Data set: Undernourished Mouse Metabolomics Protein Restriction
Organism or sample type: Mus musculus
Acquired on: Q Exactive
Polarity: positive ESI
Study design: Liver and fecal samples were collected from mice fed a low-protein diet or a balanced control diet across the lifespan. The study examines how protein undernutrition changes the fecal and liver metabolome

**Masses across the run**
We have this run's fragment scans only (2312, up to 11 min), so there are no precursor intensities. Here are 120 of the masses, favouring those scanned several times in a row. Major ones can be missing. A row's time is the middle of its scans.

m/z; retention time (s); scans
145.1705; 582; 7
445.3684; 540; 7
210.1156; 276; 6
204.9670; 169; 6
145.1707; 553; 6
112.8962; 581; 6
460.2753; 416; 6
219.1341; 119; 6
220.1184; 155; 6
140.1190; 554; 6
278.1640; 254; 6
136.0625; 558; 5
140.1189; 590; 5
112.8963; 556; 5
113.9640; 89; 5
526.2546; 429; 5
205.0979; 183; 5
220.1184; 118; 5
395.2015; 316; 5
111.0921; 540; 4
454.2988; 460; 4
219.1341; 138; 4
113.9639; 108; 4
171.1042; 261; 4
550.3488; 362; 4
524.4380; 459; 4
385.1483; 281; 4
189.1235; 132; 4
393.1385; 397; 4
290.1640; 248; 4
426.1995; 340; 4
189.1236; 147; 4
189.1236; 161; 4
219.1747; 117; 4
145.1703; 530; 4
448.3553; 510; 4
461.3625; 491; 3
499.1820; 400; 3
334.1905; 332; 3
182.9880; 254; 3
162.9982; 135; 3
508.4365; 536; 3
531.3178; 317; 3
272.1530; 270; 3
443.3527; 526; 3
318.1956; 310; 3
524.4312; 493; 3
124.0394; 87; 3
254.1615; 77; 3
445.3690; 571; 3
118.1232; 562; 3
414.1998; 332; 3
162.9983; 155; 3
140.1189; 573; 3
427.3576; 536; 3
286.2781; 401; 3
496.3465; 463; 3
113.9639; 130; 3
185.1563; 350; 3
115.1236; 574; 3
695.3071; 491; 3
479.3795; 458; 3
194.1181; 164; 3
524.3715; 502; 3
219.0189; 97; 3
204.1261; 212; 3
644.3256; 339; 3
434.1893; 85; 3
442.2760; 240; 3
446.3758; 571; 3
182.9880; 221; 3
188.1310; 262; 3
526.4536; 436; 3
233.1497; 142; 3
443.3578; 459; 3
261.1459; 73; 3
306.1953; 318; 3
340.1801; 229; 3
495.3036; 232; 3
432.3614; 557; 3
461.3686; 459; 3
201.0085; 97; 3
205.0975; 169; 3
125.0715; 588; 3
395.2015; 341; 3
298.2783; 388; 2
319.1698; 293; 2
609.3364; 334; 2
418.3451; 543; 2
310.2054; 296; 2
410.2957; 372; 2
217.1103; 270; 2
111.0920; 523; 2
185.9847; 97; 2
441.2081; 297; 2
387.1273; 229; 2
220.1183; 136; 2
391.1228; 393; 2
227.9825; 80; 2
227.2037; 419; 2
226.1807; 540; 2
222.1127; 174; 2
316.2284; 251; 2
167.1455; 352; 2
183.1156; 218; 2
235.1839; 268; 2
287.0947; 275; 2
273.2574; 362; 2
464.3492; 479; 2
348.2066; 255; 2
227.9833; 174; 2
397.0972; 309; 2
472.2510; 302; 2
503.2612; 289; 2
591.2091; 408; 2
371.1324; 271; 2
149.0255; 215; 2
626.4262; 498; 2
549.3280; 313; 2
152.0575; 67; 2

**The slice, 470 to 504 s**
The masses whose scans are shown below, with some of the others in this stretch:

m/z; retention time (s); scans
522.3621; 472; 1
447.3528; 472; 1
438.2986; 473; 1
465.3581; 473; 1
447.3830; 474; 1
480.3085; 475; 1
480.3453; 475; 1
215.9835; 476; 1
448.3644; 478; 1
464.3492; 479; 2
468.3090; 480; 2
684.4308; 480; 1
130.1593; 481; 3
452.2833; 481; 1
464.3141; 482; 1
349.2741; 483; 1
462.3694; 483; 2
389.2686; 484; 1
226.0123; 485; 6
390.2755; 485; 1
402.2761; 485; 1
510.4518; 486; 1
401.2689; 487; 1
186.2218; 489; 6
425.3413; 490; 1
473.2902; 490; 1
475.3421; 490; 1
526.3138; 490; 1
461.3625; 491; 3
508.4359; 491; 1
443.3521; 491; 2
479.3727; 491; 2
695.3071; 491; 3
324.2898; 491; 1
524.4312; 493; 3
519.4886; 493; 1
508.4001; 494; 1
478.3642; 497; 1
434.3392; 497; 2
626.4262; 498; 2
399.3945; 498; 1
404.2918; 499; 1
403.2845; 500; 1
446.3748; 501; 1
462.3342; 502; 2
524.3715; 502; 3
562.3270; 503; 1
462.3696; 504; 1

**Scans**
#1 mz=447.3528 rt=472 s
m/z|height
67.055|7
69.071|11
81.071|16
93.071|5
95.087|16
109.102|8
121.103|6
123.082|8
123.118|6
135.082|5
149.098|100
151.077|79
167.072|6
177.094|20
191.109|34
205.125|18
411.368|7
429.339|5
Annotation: [M+H]+ of C28H46O4; a weak lead is 13'-Carboxy-gamma-tocopherol, Cc1c(O)cc2c(c1C)OC(C)(CCCC(C)CCCC(C)CCCC(C)C(=O)O)CC2 or something close to it. Estimated probability 0.51. Class: Prenol lipids. This scan alone may not settle the call.
Fragment ions:
- 67.055: C5H7+
- 69.071: C5H9+
- 81.071: C6H9+
- 93.071: C7H9+
- 95.087: C7H11+
- 109.102: C8H13+
- 121.103: C9H13+
- 123.082: C8H11O+
- 123.118: C9H15+
- 135.082: C9H11O+
- 149.098: C10H13O+
- 151.077: C9H11O2+
- 191.109: C12H15O2+
- 205.125: C13H17O2+
- 429.339: C28H45O3+ (loss of H2O)

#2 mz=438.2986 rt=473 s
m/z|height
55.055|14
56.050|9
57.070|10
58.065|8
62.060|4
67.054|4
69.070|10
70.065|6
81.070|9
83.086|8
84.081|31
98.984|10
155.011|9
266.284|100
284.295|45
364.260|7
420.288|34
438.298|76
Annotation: C21H44NO6P, [M+H]+: LPE O-16:1 or an isomer (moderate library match). Belongs to ether lysophosphatidylethanolamine.
Fragment ions:
- 81.070: C6H9+
- 84.081: C5H10N+
- 98.984: H4O4P+
- 155.011: C3H8O5P+
- 266.284: C18H36N+ (loss of C3H9O6P)
- 284.295: C18H38NO+ (loss of C3H7O5P)
- 364.260: C18H39NO4P+ (loss of C3H6O2)
- 438.298: C21H45NO6P+ precursor

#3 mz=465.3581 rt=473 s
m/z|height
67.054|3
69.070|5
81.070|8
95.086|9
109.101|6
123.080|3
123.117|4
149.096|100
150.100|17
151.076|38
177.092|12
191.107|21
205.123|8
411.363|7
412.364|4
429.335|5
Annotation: Ion C28H49O5+, likely [M+H]+ of C28H48O5; structure open. Estimated probability 0.92. Class: Prenol lipids.
Fragment ions:
- 69.070: C5H9+
- 81.070: C6H9+
- 95.086: C7H11+
- 109.101: C8H13+
- 149.096: C10H13O+
- 151.076: C9H11O2+
- 177.092: C11H13O2+
- 191.107: C12H15O2+
- 205.123: C13H17O2+
- 429.335: C28H45O3+ (loss of 2 H2O)
Structure candidates for C28H48O5 [M+H]+, most likely first:
- Cc1c(O)cc2c(c1C)OC(C)(CCCC(C)CCCC(C)(O)CCC(O)C(C)(C)O)CC2 (in silico) (13%)
- Cc1cc(O)c(C)c(CCC(C)(O)CCCC(C)CCCC(C)CCCC(C)C(=O)O)c1O (in silico) (3%)
- not listed (84%)

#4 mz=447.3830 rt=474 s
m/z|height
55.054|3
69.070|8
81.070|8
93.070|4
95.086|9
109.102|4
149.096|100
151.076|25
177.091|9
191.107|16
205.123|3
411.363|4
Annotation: Ion C29H51O3+, likely [M+H]+ of C29H50O3; structure open. Estimated probability 0.79. Class: Prenol lipids.
Fragment ions:
- 69.070: C5H9+
- 81.070: C6H9+
- 95.086: C7H11+
- 109.102: C8H13+
- 149.096: C10H13O+
- 151.076: C9H11O2+
- 177.091: C11H13O2+
- 191.107: C12H15O2+
- 411.363: C29H47O+ (loss of 2 H2O)

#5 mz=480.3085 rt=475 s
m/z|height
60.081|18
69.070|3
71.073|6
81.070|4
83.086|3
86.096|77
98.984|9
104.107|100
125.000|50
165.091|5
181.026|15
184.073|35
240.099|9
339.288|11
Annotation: Ion formula C23H47NO7P+; adduct and structure open. Estimated probability 0.95. Class: Glycerophospholipids. This scan alone may not settle the call.
Fragment ions:
- 60.081: C3H10N+
- 86.096: C5H12N+
- 98.984: H4O4P+
- 104.107: C5H14NO+
- 125.000: C2H6O4P+
- 165.091: C10H13O2+
- 181.026: C5H10O5P+
- 184.073: C5H15NO4P+
- 240.099: C8H19NO5P+
- 339.288: C21H39O3+ (loss of C2H8NO4P)

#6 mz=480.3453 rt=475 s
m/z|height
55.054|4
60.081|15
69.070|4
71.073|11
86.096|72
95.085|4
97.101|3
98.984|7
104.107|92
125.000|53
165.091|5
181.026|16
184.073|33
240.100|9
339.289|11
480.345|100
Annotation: Ion formula C24H51NO6P+; adduct and structure open. Estimated probability 1.00. Class: Glycerophospholipids.
Fragment ions:
- 55.054: C4H7+
- 60.081: C3H10N+
- 69.070: C5H9+
- 86.096: C5H12N+
- 98.984: H4O4P+
- 104.107: C5H14NO+
- 125.000: C2H6O4P+
- 165.091: C10H13O2+
- 181.026: C5H10O5P+
- 184.073: C5H15NO4P+
- 339.289: C21H39O3+
- 480.345: C24H51NO6P+ precursor

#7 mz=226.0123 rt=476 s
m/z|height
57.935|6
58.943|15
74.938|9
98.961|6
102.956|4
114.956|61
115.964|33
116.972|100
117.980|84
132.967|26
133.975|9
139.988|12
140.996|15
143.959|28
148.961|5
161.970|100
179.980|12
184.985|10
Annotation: Likely inorganic or metal-containing ion. Estimated probability 0.80.

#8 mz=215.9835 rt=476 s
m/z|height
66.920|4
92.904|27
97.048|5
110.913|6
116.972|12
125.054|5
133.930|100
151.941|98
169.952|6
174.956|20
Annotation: Likely inorganic or metal-containing ion. Estimated probability 0.80.

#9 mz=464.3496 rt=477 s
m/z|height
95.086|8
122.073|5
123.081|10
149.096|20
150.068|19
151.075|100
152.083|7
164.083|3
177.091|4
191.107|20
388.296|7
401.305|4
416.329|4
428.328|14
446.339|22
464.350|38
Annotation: Precursor loses H2O to 446.339, 2 H2O to 428.328. Ranked ion formulas (unconfirmed): C26H46N3O4+ 0.52; C31H46NO2+ 0.45. Top candidate: [M+H]+ of C26H45N3O4. Assuming C26H46N3O4+: assigned ions: 446.339 C26H44N3O3+, 428.328 C26H42N3O2+, 388.296 C23H38N3O2+, 191.107 C12H15O2+, 151.075 C9H11O2+, 149.096 C10H13O+, 123.081 C8H11O+, 95.086 C7H11+. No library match.

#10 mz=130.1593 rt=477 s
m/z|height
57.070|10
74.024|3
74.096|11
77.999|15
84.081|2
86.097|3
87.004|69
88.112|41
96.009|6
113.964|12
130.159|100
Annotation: Ion formula C8H20N+; adduct and structure open. Possibly formed in the source.

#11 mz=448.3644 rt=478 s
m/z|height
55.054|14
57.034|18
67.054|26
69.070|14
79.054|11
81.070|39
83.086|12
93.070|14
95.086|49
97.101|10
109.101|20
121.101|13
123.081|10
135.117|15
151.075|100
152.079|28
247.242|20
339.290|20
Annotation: [M+NH4]+ of C24H46O6; a weak lead is Diglyceryl monooleate, CCCCCCCCC=CCCCCCCCC(=O)OCC(O)COCC(O)CO or something close to it. Estimated probability 0.51. Class: Glycerolipids.
Fragment ions:
- 55.054: C4H7+
- 57.034: C3H5O+
- 67.054: C5H7+
- 69.070: C5H9+
- 79.054: C6H7+
- 81.070: C6H9+
- 83.086: C6H11+
- 93.070: C7H9+
- 95.086: C7H11+
- 97.101: C7H13+
- 109.101: C8H13+
- 121.101: C9H13+
- 123.081: C8H11O+
- 135.117: C10H15+
- 151.075: C9H11O2+
- 339.290: C21H39O3+
Structure candidates for C24H46O6 [M+NH4]+, most likely first:
- Diglyceryl monooleate, CCCCCCCCC=CCCCCCCCC(=O)OCC(O)COCC(O)CO (28%)
- [2-(2,3-dihydroxypropoxy)-3-hydroxypropyl] octadec-9-enoate, CCCCCCCCC=CCCCCCCCC(=O)OCC(CO)OCC(O)CO (9%)
- CCCCCCCCC=CCCCCCCCC(=O)OC(CO)COCC(O)CO (6%)
- not listed (57%)

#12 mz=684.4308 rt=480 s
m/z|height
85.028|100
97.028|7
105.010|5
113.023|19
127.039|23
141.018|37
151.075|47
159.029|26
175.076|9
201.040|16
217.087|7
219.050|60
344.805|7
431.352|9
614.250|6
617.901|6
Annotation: Ion C36H62NO11+, likely [M+NH4]+ of C36H58O11; structure open. Estimated probability 0.95.
Fragment ions:
- 85.028: C4H5O2+
- 97.028: C5H5O2+
- 113.023: C5H5O3+
- 127.039: C6H7O3+
- 141.018: C6H5O4+
- 151.075: C9H11O2+
- 159.029: C6H7O5+
- 175.076: C11H11O2+
- 201.040: C8H9O6+
- 217.087: C13H13O3+
- 219.050: C8H11O7+
- 431.352: C28H47O3+

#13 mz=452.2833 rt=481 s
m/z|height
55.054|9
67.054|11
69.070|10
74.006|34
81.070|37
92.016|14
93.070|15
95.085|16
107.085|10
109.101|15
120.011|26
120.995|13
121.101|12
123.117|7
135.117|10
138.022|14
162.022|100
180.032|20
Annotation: Tentatively CC(=O)NC(CS(=O)CC=C(C)CCC=C(C)CCC=C(C)CCC=C(C)C)C(=O)O (C25H41NO4S, [M+H]+). Estimated probability 0.53.
Fragment ions:
- 55.054: C4H7+
- 67.054: C5H7+
- 69.070: C5H9+
- 74.006: C2H4NS+
- 81.070: C6H9+
- 92.016: C2H6NOS+
- 93.070: C7H9+
- 95.085: C7H11+
- 107.085: C8H11+
- 109.101: C8H13+
- 120.011: C3H6NO2S+
- 120.995: C3H5O3S+
- 121.101: C9H13+
- 123.117: C9H15+
- 135.117: C10H15+
- 138.022: C3H8NO3S+
- 162.022: C5H8NO3S+
- 180.032: C5H10NO4S+
Structure candidates for C25H41NO4S [M+H]+, most likely first:
- CC(=O)NC(CS(=O)CC=C(C)CCC=C(C)CCC=C(C)CCC=C(C)C)C(=O)O (53%)
- not listed (47%)

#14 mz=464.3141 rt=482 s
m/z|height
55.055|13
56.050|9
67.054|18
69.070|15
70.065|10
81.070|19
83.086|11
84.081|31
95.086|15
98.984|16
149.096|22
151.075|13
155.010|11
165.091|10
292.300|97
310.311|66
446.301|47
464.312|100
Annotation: Level 3: C23H46NO6P | [M+H]+ | LPE O-18:2 or isomer. Compound class: ether lysophosphatidylethanolamine.
Fragment ions:
- 70.065: C4H8N+
- 81.070: C6H9+
- 83.086: C6H11+
- 84.081: C5H10N+
- 95.086: C7H11+
- 98.984: H4O4P+
- 155.010: C3H8O5P+
- 292.300: C20H38N+ (loss of C3H9O6P)
- 310.311: C20H40NO+ (loss of C3H7O5P)
- 446.301: C23H45NO5P+ (loss of H2O)
- 464.312: C23H47NO6P+ precursor

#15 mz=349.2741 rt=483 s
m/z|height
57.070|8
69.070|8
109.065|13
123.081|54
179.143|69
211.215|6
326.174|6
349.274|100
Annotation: [M+H]+ of C22H36O3; a weak lead is 12,15-Epoxy-13,14-dimethyleicosa-10,12,14-trienoic acid, CCCCCc1oc(C=CCCCCCCCCC(=O)O)c(C)c1C or something close to it. Estimated probability 0.52.
Fragment ions:
- 57.070: C4H9+
- 69.070: C5H9+
- 109.065: C7H9O+
- 123.081: C8H11O+
- 179.143: C12H19O+ (loss of C10H18O2)
- 349.274: C22H37O3+ precursor

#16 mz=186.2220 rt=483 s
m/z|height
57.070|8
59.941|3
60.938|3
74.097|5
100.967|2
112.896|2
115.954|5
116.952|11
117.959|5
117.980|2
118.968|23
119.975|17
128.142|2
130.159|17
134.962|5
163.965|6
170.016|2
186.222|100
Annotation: Ion formula C12H28N+; adduct and structure open.

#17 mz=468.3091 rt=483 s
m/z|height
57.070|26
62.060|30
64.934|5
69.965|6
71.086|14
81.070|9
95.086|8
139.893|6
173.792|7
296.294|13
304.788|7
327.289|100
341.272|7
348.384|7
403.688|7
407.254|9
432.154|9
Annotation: Fragments are those of a lysophosphatidylethanolamine. Mass fits LPE 17:0, C22H46NO7P, as [M+H]+.
Fragment ions:
- 57.070: C4H9+
- 62.060: C2H8NO+
- 71.086: C5H11+
- 81.070: C6H9+
- 95.086: C7H11+
- 296.294: C19H38NO+ (loss of C3H9O6P)
- 327.289: C20H39O3+ (loss of C2H8NO4P)
- 341.272: C20H37O4+
- 407.254: C20H40O6P+ (loss of C2H7NO)

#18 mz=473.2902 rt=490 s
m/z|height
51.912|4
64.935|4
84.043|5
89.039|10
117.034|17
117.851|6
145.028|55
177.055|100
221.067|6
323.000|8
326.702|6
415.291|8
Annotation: Ion C28H41O6+, likely [M+H]+ of C28H40O6; structure open. Estimated probability 0.87.
Fragment ions:
- 89.039: C7H5+
- 117.034: C8H5O+
- 145.028: C9H5O2+
- 177.055: C10H9O3+
Structure candidates for C28H40O6 [M+H]+, most likely first:
- COc1cc(C=CC(=O)OCCCCCC=CCC=CCCCCCCCC(=O)O)ccc1O (in silico) (17%)
- not listed (83%)

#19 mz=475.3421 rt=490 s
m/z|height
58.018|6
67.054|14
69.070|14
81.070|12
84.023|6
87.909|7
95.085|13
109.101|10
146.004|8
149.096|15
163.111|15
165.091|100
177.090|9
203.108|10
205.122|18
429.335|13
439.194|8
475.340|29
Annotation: Ion formula C29H47O5+; adduct and structure open. Estimated probability 0.99. Class: Prenol lipids.
Fragment ions:
- 67.054: C5H7+
- 69.070: C5H9+
- 81.070: C6H9+
- 95.085: C7H11+
- 109.101: C8H13+
- 149.096: C10H13O+
- 163.111: C11H15O+
- 165.091: C10H13O2+
- 177.090: C11H13O2+
- 203.108: C13H15O2+
- 205.122: C13H17O2+
- 429.335: C28H45O3+ (loss of CH2O2)
- 475.340: C29H47O5+ precursor

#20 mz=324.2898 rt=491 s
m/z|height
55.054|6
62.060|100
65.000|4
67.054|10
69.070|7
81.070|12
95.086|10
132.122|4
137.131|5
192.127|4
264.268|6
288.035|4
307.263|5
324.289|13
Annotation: N-acylethanolamine; NAE 18:2; C20H37NO2; [M+H]+.
Fragment ions:
- 55.054: C4H7+
- 62.060: C2H8NO+
- 67.054: C5H7+
- 69.070: C5H9+
- 81.070: C6H9+
- 95.086: C7H11+
- 137.131: C10H17+ (loss of C10H21NO2)
- 264.268: C18H34N+ (loss of C2H4O2)
- 307.263: C20H35O2+ (loss of NH3)
- 324.289: C20H38NO2+ precursor

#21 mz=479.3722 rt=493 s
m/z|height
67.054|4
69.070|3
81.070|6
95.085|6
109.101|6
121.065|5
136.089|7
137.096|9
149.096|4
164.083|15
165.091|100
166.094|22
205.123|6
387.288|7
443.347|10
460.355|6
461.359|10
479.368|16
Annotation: Ion C29H51O5+, likely [M+H]+ of C29H50O5; structure open. Estimated probability 0.97. Class: Prenol lipids.
Fragment ions:
- 67.054: C5H7+
- 81.070: C6H9+
- 95.085: C7H11+
- 109.101: C8H13+
- 121.065: C8H9O+
- 137.096: C9H13O+
- 165.091: C10H13O2+
- 205.123: C13H17O2+
- 461.359: C29H49O4+ (loss of H2O)
- 479.368: C29H51O5+ precursor

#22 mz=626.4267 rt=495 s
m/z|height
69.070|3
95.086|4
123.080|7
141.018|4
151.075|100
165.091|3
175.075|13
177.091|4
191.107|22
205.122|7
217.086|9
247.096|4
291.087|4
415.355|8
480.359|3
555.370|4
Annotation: Ion C34H60NO9+, likely [M+NH4]+ of C34H56O9; structure open. Estimated probability 0.95. Class: Prenol lipids.
Fragment ions:
- 95.086: C7H11+
- 123.080: C8H11O+
- 141.018: C6H5O4+
- 151.075: C9H11O2+
- 175.075: C11H11O2+
- 177.091: C11H13O2+
- 191.107: C12H15O2+
- 205.122: C13H17O2+
- 217.086: C13H13O3+
- 247.096: C14H15O4+
- 291.087: C15H15O6+
- 415.355: C28H47O2+
- 555.370: C34H51O6+

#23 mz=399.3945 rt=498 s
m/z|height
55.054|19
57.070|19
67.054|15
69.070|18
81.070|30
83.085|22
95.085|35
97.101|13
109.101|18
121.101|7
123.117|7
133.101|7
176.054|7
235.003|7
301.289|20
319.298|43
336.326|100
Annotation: Ranked ion formulas (unconfirmed): C24H51N2O2+ 0.59. Top candidate: [M+H]+ of C24H50N2O2. Assuming C24H51N2O2+: fragment formulas: 336.326 C22H42NO+, 301.289 C17H37N2O2+, 133.101 C10H13+, 123.117 C9H15+, 121.101 C9H13+, 109.101 C8H13+, 97.101 C7H13+, 95.085 C7H11+, 83.085 C6H11+, 81.070 C6H9+, 69.070 C5H9+, 67.054 C5H7+, 57.070 C4H9+, 55.054 C4H7+. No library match.

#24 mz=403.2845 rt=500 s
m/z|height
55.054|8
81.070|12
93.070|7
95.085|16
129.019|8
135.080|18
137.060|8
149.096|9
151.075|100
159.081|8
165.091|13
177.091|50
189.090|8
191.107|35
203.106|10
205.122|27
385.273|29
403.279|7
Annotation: Ion formula C25H39O4+; adduct and structure open. Estimated probability 0.99. Class: Prenol lipids.
Fragment ions:
- 55.054: C4H7+
- 81.070: C6H9+
- 93.070: C7H9+
- 95.085: C7H11+
- 129.019: C5H5O4+
- 135.080: C9H11O+
- 137.060: C8H9O2+
- 149.096: C10H13O+
- 151.075: C9H11O2+
- 159.081: C11H11O+
- 165.091: C10H13O2+
- 177.091: C11H13O2+
- 189.090: C12H13O2+
- 191.107: C12H15O2+
- 203.106: C13H15O2+
- 205.122: C13H17O2+ (loss of C12H22O2)
- 385.273: C25H37O3+ (loss of H2O)

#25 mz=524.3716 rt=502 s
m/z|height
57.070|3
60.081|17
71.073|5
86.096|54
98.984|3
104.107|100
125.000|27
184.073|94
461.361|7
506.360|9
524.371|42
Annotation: Lipid: LPC 18:0 (C26H54NO7P, [M+H]+).
Fragment ions:
- 60.081: C3H10N+
- 86.096: C5H12N+
- 104.107: C5H14NO+
- 125.000: C2H6O4P+
- 184.073: C5H15NO4P+
- 506.360: C26H53NO6P+ (loss of H2O)
- 524.371: C26H55NO7P+ precursor

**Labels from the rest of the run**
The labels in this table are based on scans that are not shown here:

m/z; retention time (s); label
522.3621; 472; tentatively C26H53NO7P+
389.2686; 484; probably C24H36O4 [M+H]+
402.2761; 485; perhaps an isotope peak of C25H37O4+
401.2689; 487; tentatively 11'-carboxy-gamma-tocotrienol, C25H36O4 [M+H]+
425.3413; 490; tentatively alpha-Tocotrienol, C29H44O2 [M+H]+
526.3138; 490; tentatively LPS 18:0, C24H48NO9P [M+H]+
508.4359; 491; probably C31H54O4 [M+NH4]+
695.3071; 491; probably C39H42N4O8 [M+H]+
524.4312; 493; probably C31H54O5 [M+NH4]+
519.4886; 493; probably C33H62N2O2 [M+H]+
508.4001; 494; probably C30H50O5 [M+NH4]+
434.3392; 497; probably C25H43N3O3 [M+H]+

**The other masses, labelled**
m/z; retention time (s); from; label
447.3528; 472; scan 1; tentatively 13'-Carboxy-gamma-tocopherol or an isomer, C28H46O4 [M+H]+
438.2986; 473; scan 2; tentatively LPE O-16:1 or an isomer, C21H44NO6P [M+H]+
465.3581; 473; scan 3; probably C28H48O5 [M+H]+
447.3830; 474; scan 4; probably C29H50O3 [M+H]+
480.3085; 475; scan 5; probably C23H47NO7P+
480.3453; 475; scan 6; C24H51NO6P+
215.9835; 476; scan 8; probably an inorganic or metal-containing ion
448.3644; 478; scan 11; tentatively Diglyceryl monooleate or an isomer, C24H46O6 [M+NH4]+
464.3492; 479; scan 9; unassigned
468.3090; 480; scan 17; LPE 17:0, C22H46NO7P [M+H]+
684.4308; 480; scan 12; probably C36H58O11 [M+NH4]+
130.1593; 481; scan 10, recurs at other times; probably C8H20N+ (perhaps background, or a peak's tail)
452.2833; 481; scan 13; tentatively CC(=O)NC(CS(=O)CC=C(C)CCC=C(C)CCC=C(C)CCC=C(C)C)C(=O)O, C25H41NO4S [M+H]+
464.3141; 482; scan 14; tentatively LPE O-18:2 or an isomer, C23H46NO6P [M+H]+
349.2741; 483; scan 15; tentatively 12,15-Epoxy-13,14-dimethyleicosa-10,12,14-trienoic acid or an isomer, C22H36O3 [M+H]+
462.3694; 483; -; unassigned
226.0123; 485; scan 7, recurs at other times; probably an inorganic or metal-containing ion (perhaps background, or a peak's tail)
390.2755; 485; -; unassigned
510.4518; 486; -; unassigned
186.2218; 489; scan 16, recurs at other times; probably C12H28N+ (perhaps background, or a peak's tail)
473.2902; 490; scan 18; probably C28H40O6 [M+H]+
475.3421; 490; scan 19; C29H47O5+
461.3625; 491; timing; probably [M+H-H2O]+ of the molecule that gives 479.3727 (C29H50O5)
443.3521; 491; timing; probably [M+H-2H2O]+ of the molecule that gives 479.3727 (C29H50O5)
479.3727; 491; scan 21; probably C29H50O5 [M+H]+
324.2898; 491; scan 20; NAE 18:2, C20H37NO2 [M+H]+
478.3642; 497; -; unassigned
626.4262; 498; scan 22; probably C34H56O9 [M+NH4]+
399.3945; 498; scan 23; unassigned
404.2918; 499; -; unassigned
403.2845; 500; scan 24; C25H39O4+
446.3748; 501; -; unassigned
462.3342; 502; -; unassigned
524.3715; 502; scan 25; LPC 18:0, C26H54NO7P [M+H]+
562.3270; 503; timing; probably [M+K]+ of the molecule that gives 524.3715 (LPC 18:0)
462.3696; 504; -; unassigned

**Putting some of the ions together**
- At 491 s, 3 masses probably come from one molecule, C29H50O5: 479.3727 [M+H]+, 461.3625 [M+H-H2O]+ and 443.3521 [M+H-2H2O]+.
- At 502 s, 2 masses probably come from one molecule, LPC 18:0 (C26H54NO7P): 524.3715 [M+H]+ and 562.3270 [M+K]+.